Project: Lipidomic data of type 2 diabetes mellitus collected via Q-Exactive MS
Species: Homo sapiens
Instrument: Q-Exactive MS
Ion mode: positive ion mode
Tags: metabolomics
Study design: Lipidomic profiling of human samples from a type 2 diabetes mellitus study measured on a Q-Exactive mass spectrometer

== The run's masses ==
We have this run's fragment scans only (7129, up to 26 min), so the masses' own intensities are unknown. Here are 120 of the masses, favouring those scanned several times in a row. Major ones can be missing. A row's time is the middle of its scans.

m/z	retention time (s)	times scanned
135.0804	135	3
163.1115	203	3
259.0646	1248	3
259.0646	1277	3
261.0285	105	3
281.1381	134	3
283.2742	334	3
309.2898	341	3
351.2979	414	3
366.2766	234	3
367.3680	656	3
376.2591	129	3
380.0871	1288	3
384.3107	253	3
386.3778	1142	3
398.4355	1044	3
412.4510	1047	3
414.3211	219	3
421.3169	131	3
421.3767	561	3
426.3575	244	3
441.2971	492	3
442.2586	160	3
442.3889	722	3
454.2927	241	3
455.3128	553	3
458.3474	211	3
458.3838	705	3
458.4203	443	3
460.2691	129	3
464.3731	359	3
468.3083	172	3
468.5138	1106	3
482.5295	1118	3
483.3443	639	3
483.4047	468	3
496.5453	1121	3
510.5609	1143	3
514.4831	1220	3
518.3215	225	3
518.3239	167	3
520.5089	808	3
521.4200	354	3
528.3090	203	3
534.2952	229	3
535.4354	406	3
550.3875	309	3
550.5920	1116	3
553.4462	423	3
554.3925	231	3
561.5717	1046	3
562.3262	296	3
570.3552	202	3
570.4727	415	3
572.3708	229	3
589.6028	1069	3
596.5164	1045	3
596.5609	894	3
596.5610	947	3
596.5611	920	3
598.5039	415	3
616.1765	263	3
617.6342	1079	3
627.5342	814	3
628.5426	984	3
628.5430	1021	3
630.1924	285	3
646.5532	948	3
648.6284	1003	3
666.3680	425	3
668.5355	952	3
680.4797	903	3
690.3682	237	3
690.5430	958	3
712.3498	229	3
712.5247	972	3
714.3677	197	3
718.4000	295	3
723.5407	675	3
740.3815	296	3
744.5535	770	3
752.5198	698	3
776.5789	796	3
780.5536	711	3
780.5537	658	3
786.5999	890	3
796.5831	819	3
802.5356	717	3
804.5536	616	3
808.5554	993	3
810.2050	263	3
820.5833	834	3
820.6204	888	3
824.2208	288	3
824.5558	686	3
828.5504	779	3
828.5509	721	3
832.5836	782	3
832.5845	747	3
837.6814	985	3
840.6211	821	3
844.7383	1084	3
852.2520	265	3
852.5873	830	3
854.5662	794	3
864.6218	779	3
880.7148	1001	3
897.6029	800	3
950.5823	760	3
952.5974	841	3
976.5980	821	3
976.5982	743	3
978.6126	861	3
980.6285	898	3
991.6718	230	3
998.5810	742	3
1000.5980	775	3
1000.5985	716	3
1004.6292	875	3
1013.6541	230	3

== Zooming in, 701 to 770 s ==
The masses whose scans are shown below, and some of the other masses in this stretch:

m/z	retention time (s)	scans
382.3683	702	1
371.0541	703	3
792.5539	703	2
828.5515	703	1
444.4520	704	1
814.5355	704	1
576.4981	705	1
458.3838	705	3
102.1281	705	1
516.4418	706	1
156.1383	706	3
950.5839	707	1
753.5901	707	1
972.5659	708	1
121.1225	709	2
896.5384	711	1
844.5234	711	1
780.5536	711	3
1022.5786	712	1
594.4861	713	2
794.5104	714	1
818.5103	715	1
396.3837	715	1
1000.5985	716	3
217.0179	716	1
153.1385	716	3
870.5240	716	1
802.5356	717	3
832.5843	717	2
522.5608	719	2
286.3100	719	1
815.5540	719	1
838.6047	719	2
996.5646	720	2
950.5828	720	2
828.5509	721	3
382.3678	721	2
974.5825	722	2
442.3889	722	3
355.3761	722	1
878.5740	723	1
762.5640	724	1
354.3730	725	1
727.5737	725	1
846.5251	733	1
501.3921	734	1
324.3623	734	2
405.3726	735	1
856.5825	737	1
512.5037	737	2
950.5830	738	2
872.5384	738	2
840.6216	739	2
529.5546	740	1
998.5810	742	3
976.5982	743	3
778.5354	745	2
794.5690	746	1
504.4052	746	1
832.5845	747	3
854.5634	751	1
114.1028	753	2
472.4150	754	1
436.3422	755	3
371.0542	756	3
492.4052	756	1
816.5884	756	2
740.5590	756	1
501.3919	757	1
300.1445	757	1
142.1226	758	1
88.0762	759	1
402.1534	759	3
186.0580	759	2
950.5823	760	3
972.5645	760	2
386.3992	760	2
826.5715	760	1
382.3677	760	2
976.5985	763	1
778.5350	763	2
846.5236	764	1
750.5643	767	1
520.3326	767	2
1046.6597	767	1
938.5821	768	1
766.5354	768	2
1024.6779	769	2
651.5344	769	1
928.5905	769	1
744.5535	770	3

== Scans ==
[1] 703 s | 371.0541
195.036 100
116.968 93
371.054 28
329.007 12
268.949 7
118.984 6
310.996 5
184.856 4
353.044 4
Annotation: Likely metal adduct ion. Confidence 0.78.

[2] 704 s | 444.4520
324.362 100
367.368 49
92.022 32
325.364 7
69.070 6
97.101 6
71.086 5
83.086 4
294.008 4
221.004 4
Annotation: Fragments with one fitting formula: 97.101 C7H13+, 71.086 C5H11+, 69.070 C5H9+.

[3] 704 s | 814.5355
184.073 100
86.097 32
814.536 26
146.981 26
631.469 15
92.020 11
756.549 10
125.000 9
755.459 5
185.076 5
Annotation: Best ion formula, uncertain: C45H78NNaO8P+. Confidence 0.67.
Fragment ions:
  86.097 C5H12N+
  146.981 C2H5NaO4P+
  631.469 C33H69NaO7P+
  814.536 C45H78NNaO8P+ (precursor)

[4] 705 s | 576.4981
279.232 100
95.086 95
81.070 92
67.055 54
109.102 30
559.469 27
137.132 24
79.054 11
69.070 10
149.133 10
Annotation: Likely formula C36H62O4 ([M+NH4]+, ion C36H66NO4+). Confidence 0.81.
Possible structures for C36H62O4 [M+NH4]+ (probability):
  CCCCCC=CCC=CCCCCCCCC(=O)OC(C=CC=CCCCCCCCC(=O)O)CCCCC (0.07)
  CCCCCC=CCC=CCCCCCCCC(=O)OC(CCCCCCC=CCC=CCCCCC)C(=O)O (0.06)
  something else (0.87)
Fragment ions:
  67.055 C5H7+
  69.070 C5H9+
  79.054 C6H7+
  81.070 C6H9+
  95.086 C7H11+
  109.102 C8H13+
  137.132 C10H17+
  149.133 C11H17+
  279.232 C18H31O2+

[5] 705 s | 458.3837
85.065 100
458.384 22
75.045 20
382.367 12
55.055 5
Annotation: Best ion formula, uncertain: C26H52NO5+. Confidence 0.80.
Fragment ions:
  55.055 C4H7+
  75.045 C3H7O2+
  85.065 C5H9O+
  458.384 C26H52NO5+ (precursor)

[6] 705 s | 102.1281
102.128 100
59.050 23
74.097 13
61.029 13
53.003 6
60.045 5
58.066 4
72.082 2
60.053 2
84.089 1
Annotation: Best ion formula, uncertain: C6H16N+.

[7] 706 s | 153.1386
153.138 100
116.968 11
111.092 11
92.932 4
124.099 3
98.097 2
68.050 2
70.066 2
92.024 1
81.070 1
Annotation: Composition C9H17N2+; not identified further. Confidence 0.99.
Fragment ions:
  68.050 C4H6N+ loss of C5H11N
  70.066 C4H8N+ loss of C5H9N
  81.070 C6H9+ loss of C3H8N2
  98.097 C6H12N+ loss of C3H5N
  111.092 C6H11N2+ loss of C3H6
  153.138 C9H17N2+ (precursor)

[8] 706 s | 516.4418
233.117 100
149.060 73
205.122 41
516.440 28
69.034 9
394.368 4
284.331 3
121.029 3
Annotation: Best ion formula, uncertain: C33H58NO3+. Confidence 0.60.
Fragment ions:
  69.034 C4H5O+
  149.060 C9H9O2+
  205.122 C13H17O2+
  516.440 C33H58NO3+ (precursor)

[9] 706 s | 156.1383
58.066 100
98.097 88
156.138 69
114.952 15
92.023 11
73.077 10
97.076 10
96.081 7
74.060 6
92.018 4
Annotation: [M+H]+ of C9H17NO; best candidate, uncertain: Triacetonamine, CC1(C)CC(=O)CC(C)(C)N1. Confidence 0.66.
Possible structures for C9H17NO [M+H]+ (probability):
  Triacetonamine, CC1(C)CC(=O)CC(C)(C)N1 (0.66)
  something else (0.34)
Fragment ions:
  58.066 C3H8N+ loss of C6H10O
  74.060 C3H8NO+ loss of C6H10
  96.081 C6H10N+ loss of C3H8O
  98.097 C6H12N+ loss of C3H6O
  156.138 C9H18NO+ (precursor)

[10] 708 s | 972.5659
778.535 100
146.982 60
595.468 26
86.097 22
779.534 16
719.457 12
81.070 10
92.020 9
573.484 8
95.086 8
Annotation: Fragments with one fitting formula: 95.086 C7H11+, 86.097 C5H12N+, 81.070 C6H9+.

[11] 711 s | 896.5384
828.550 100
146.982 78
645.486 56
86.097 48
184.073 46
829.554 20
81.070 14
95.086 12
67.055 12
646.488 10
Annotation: Fragments with one fitting formula: 95.086 C7H11+, 86.097 C5H12N+, 81.070 C6H9+.

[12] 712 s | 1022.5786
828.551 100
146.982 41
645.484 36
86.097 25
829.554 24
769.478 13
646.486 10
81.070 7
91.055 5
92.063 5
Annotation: Fragments with one fitting formula: 86.097 C5H12N+, 81.070 C6H9+.

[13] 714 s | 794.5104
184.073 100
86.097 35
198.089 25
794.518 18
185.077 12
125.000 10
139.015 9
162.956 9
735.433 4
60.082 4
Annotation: Tentatively the lipid PC 34:3 (C42H78NO8P, [M+K]+). Another ion of the same compound would help confirm this. Confidence 0.65.
Fragment ions:
  60.082 C3H10N+
  86.097 C5H12N+
  162.956 C2H5KO4P+
  794.518 C42H78KNO8P+ (precursor)

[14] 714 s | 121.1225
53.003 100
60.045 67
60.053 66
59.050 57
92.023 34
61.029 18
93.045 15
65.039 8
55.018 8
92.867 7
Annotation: Unassigned.

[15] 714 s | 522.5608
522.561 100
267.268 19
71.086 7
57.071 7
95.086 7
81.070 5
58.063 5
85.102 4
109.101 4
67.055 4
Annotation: Fragments with one fitting formula: 109.101 C8H13+, 95.086 C7H11+, 85.102 C6H13+, 81.070 C6H9+, 71.086 C5H11+, 67.055 C5H7+.

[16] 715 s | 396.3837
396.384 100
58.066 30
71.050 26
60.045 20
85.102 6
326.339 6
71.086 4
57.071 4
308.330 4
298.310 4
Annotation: Best ion formula, uncertain: C25H50NO2+. Confidence 0.85.
Fragment ions:
  57.071 C4H9+
  58.066 C3H8N+
  60.045 C2H6NO+
  71.050 C4H7O+
  71.086 C5H11+
  85.102 C6H13+
  298.310 C19H40NO+ loss of C6H10O
  396.384 C25H50NO2+ (precursor)

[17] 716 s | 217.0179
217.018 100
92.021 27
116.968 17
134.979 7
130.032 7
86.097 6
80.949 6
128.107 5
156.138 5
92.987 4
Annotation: Not annotated.

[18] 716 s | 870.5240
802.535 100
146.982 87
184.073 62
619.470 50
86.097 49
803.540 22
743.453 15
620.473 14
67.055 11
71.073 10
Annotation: Fragments with one fitting formula: 86.097 C5H12N+.

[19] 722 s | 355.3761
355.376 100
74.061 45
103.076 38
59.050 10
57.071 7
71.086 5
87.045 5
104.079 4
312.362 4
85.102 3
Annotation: Fragments with one fitting formula: 103.076 C5H11O2+, 87.045 C4H7O2+, 85.102 C6H13+, 74.061 C3H8NO+, 71.086 C5H11+.

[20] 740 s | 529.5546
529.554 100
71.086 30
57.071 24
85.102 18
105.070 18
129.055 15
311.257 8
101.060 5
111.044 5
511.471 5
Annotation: Fragments with one fitting formula: 129.055 C6H9O3+, 111.044 C6H7O2+, 105.070 C8H9+, 101.060 C5H9O2+, 85.102 C6H13+, 71.086 C5H11+.

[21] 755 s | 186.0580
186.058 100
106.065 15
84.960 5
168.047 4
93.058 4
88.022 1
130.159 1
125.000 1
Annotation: Best ion formula, uncertain: C8H12NO2S+. Confidence 0.62.
Fragment ions:
  88.022 C3H6NS+ loss of C5H6O2
  93.058 C6H7N+•
  106.065 C7H8N+ loss of CH4O2S
  168.047 C8H10NOS+ loss of H2O
  186.058 C8H12NO2S+ (precursor)

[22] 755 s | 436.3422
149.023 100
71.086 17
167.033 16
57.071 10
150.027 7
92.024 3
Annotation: Likely formula C26H42O4 ([M+NH4]+, ion C26H46NO4+). Confidence 0.91.
Possible structures for C26H42O4 [M+NH4]+ (probability):
  Dinonyl phthalate, CCCCCCCCCOC(=O)c1ccccc1C(=O)OCCCCCCCCC (0.11)
  Octyl decyl phthalate, CCCCCCCCCCOC(=O)c1ccccc1C(=O)OCCCCCCCC (0.05)
  1-O-heptyl 2-O-undecyl benzene-1,2-dicarboxylate, CCCCCCCCCCCOC(=O)c1ccccc1C(=O)OCCCCCCC (0.04)
  bis(2-ethylheptyl) benzene-1,2-dicarboxylate, CCCCCC(CC)COC(=O)c1ccccc1C(=O)OCC(CC)CCCCC (0.03)
  something else (0.77)
Fragment ions:
  57.071 C4H9+
  71.086 C5H11+
  149.023 C8H5O3+

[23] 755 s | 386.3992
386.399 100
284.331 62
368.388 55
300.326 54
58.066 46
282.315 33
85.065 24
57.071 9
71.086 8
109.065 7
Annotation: Composition C24H52NO2+; not identified further.

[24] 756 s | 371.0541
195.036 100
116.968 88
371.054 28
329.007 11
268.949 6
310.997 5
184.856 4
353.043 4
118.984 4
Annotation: Likely metal adduct ion. Confidence 0.78.

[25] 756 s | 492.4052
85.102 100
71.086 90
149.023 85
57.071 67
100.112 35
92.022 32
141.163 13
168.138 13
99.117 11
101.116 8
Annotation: Best ion formula, uncertain: C30H54NO4+. Confidence 0.82. Class: Benzene and substituted derivatives.
Fragment ions:
  57.071 C4H9+
  71.086 C5H11+
  85.102 C6H13+
  99.117 C7H15+
  141.163 C10H21+
  149.023 C8H5O3+
  168.138 C10H18NO+

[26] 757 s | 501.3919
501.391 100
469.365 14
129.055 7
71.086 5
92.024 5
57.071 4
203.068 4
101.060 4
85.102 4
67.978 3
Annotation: Fragments with one fitting formula: 129.055 C6H9O3+, 101.060 C5H9O2+, 85.102 C6H13+, 71.086 C5H11+.

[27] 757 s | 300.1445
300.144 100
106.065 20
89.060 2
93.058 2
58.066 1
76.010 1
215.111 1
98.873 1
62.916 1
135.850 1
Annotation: Fragments with one fitting formula: 106.065 C7H8N+, 89.060 C4H9O2+. Candidate ion formulas, none certain: C14H22NO6+ 0.36.

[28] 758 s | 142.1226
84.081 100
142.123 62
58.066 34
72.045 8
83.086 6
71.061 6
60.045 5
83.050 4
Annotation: Likely formula C8H15NO ([M+H]+, ion C8H16NO+). Confidence 0.72.
Fragment ions:
  58.066 C3H8N+ loss of C5H8O
  60.045 C2H6NO+ loss of C6H10
  72.045 C3H6NO+ loss of C5H10
  83.050 C5H7O+ loss of C3H9N
  83.086 C6H11+ loss of C2H5NO
  84.081 C5H10N+ loss of C3H6O
  142.123 C8H16NO+ (precursor)

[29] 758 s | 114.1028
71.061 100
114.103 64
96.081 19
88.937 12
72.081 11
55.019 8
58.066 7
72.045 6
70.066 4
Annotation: Likely formula C5H11N3 ([M+H]+, ion C5H12N3+). Confidence 0.73.
Fragment ions:
  58.066 C3H8N+ loss of C2H4N2
  71.061 C3H7N2+ loss of C2H5N
  72.081 C4H10N+ loss of CH2N2
  114.103 C5H12N3+ (precursor)

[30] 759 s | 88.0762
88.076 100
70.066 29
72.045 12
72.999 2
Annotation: Likely formula C4H9NO ([M+H]+, ion C4H10NO+). Confidence 0.83.
Fragment ions:
  70.066 C4H8N+ loss of H2O
  72.045 C3H6NO+ loss of CH4
  88.076 C4H10NO+ (precursor)

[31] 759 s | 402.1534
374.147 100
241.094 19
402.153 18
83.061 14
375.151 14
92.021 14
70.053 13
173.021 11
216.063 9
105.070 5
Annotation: Fragments with one fitting formula: 105.070 C8H9+, 83.061 C4H7N2+.

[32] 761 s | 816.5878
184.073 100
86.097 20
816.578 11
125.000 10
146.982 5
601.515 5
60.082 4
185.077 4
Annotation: Best ion formula, uncertain: C46H84NNaO7P+. Confidence 0.57.
Fragment ions:
  60.082 C3H10N+
  86.097 C5H12N+
  146.982 C2H5NaO4P+

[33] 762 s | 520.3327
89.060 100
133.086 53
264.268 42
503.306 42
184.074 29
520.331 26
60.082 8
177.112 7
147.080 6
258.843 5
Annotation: [M+NH4]+ of C22H46O12, probably undecaethylene glycol, OCCOCCOCCOCCOCCOCCOCCOCCOCCOCCOCCO. Confidence 0.80.
Possible structures for C22H46O12 [M+NH4]+ (probability):
  undecaethylene glycol, OCCOCCOCCOCCOCCOCCOCCOCCOCCOCCOCCO (0.80)
  something else (0.20)
Fragment ions:
  89.060 C4H9O2+
  133.086 C6H13O3+
  147.080 C10H11O+
  177.112 C8H17O4+
  503.306 C22H47O12+ loss of NH3
  520.331 C22H50NO12+ (precursor)

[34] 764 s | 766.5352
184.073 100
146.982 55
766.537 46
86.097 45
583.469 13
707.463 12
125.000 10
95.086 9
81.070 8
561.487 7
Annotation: Best ion formula, uncertain: C41H78NNaO8P+. Confidence 0.77.
Fragment ions:
  81.070 C6H9+
  86.097 C5H12N+
  95.086 C7H11+
  146.982 C2H5NaO4P+
  561.487 C34H66NaO4+
  707.463 C38H69NaO8P+ loss of C3H9N
  766.537 C41H78NNaO8P+ (precursor)

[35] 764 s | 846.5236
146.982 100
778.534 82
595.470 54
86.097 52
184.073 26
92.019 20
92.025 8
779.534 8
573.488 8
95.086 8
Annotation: Fragments with one fitting formula: 95.086 C7H11+, 86.097 C5H12N+.

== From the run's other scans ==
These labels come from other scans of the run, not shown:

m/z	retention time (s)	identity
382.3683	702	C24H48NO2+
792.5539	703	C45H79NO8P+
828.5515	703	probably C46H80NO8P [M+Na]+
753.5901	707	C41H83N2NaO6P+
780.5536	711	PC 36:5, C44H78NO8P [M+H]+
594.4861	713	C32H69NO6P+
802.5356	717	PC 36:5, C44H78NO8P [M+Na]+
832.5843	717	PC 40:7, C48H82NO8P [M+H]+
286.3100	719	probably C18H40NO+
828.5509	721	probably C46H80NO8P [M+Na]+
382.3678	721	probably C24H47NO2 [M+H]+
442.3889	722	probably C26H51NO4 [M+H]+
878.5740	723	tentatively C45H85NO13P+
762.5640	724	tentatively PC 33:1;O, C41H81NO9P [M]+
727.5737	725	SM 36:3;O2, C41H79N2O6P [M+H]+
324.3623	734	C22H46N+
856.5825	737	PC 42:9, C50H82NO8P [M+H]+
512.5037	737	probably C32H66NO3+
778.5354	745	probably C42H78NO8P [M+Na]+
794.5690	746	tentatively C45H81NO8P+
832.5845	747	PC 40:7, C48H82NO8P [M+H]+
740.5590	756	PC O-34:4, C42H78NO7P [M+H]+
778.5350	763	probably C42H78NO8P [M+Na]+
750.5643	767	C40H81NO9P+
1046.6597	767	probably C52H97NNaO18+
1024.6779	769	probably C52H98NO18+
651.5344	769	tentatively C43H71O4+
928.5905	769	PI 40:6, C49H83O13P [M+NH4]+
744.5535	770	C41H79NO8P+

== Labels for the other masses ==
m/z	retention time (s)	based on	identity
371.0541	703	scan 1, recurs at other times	probably a metal adduct ion (perhaps background, or a peak's tail)
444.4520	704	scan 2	unknown
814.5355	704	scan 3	tentatively C45H78NNaO8P+
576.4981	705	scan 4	probably C36H62O4 [M+NH4]+
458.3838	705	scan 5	tentatively C26H52NO5+
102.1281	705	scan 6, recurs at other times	tentatively C6H16N+ (perhaps background, or a peak's tail)
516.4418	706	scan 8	tentatively C33H58NO3+
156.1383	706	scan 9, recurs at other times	tentatively Triacetonamine, C9H17NO [M+H]+, usually a lab contaminant (perhaps background, or a peak's tail)
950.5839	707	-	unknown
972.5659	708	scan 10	unknown
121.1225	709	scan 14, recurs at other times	unknown (perhaps background, or a peak's tail)
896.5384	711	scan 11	unknown
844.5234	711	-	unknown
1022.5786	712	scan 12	unknown
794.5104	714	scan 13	tentatively PC 34:3, C42H78NO8P [M+K]+
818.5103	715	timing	probably [M+K]+ of the molecule that gives 780.5536 (PC 36:5)
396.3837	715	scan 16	tentatively C25H50NO2+
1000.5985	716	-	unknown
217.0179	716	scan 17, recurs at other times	unknown (perhaps background, or a peak's tail)
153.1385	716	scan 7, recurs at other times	C9H17N2+ (perhaps background, or a peak's tail)
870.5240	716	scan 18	unknown
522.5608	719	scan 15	unknown
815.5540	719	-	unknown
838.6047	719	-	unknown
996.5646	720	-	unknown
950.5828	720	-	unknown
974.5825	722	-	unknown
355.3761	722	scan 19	unknown
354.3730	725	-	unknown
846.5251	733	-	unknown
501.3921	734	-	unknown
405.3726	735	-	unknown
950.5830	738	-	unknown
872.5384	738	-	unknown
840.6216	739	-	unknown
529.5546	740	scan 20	unknown
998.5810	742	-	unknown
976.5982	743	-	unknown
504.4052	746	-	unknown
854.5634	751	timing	probably [M+Na]+ of the molecule that gives 832.5845 (PC 40:7)
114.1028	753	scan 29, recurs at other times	probably C5H11N3 [M+H]+ (perhaps background, or a peak's tail)
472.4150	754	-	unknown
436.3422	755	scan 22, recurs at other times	probably C26H42O4 [M+NH4]+ (perhaps background, or a peak's tail)
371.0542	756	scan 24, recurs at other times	probably a metal adduct ion (perhaps background, or a peak's tail)
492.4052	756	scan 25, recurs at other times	tentatively C30H54NO4+ (perhaps background, or a peak's tail)
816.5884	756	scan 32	tentatively C46H84NNaO7P+
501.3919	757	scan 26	unknown
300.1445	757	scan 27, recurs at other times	unknown (perhaps background, or a peak's tail)
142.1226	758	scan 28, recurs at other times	probably C8H15NO [M+H]+ (perhaps background, or a peak's tail)
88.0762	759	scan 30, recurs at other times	probably C4H9NO [M+H]+ (perhaps background, or a peak's tail)
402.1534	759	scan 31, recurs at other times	unknown (perhaps background, or a peak's tail)
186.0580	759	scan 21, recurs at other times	tentatively C8H12NO2S+ (perhaps background, or a peak's tail)
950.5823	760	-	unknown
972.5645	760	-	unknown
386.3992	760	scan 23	probably C24H52NO2+
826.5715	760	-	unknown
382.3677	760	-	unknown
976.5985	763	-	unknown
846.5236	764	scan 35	unknown
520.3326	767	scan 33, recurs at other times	likely undecaethylene glycol, C22H46O12 [M+NH4]+, usually a lab contaminant (perhaps background, or a peak's tail)
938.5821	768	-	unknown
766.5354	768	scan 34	tentatively C41H78NNaO8P+

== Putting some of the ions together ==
- At 711 s, 2 masses probably come from one molecule, PC 36:5 (C44H78NO8P): 780.5536 [M+H]+ and 818.5103 [M+K]+.
- At 747 s, 2 masses probably come from one molecule, PC 40:7 (C48H82NO8P): 832.5845 [M+H]+ and 854.5634 [M+Na]+.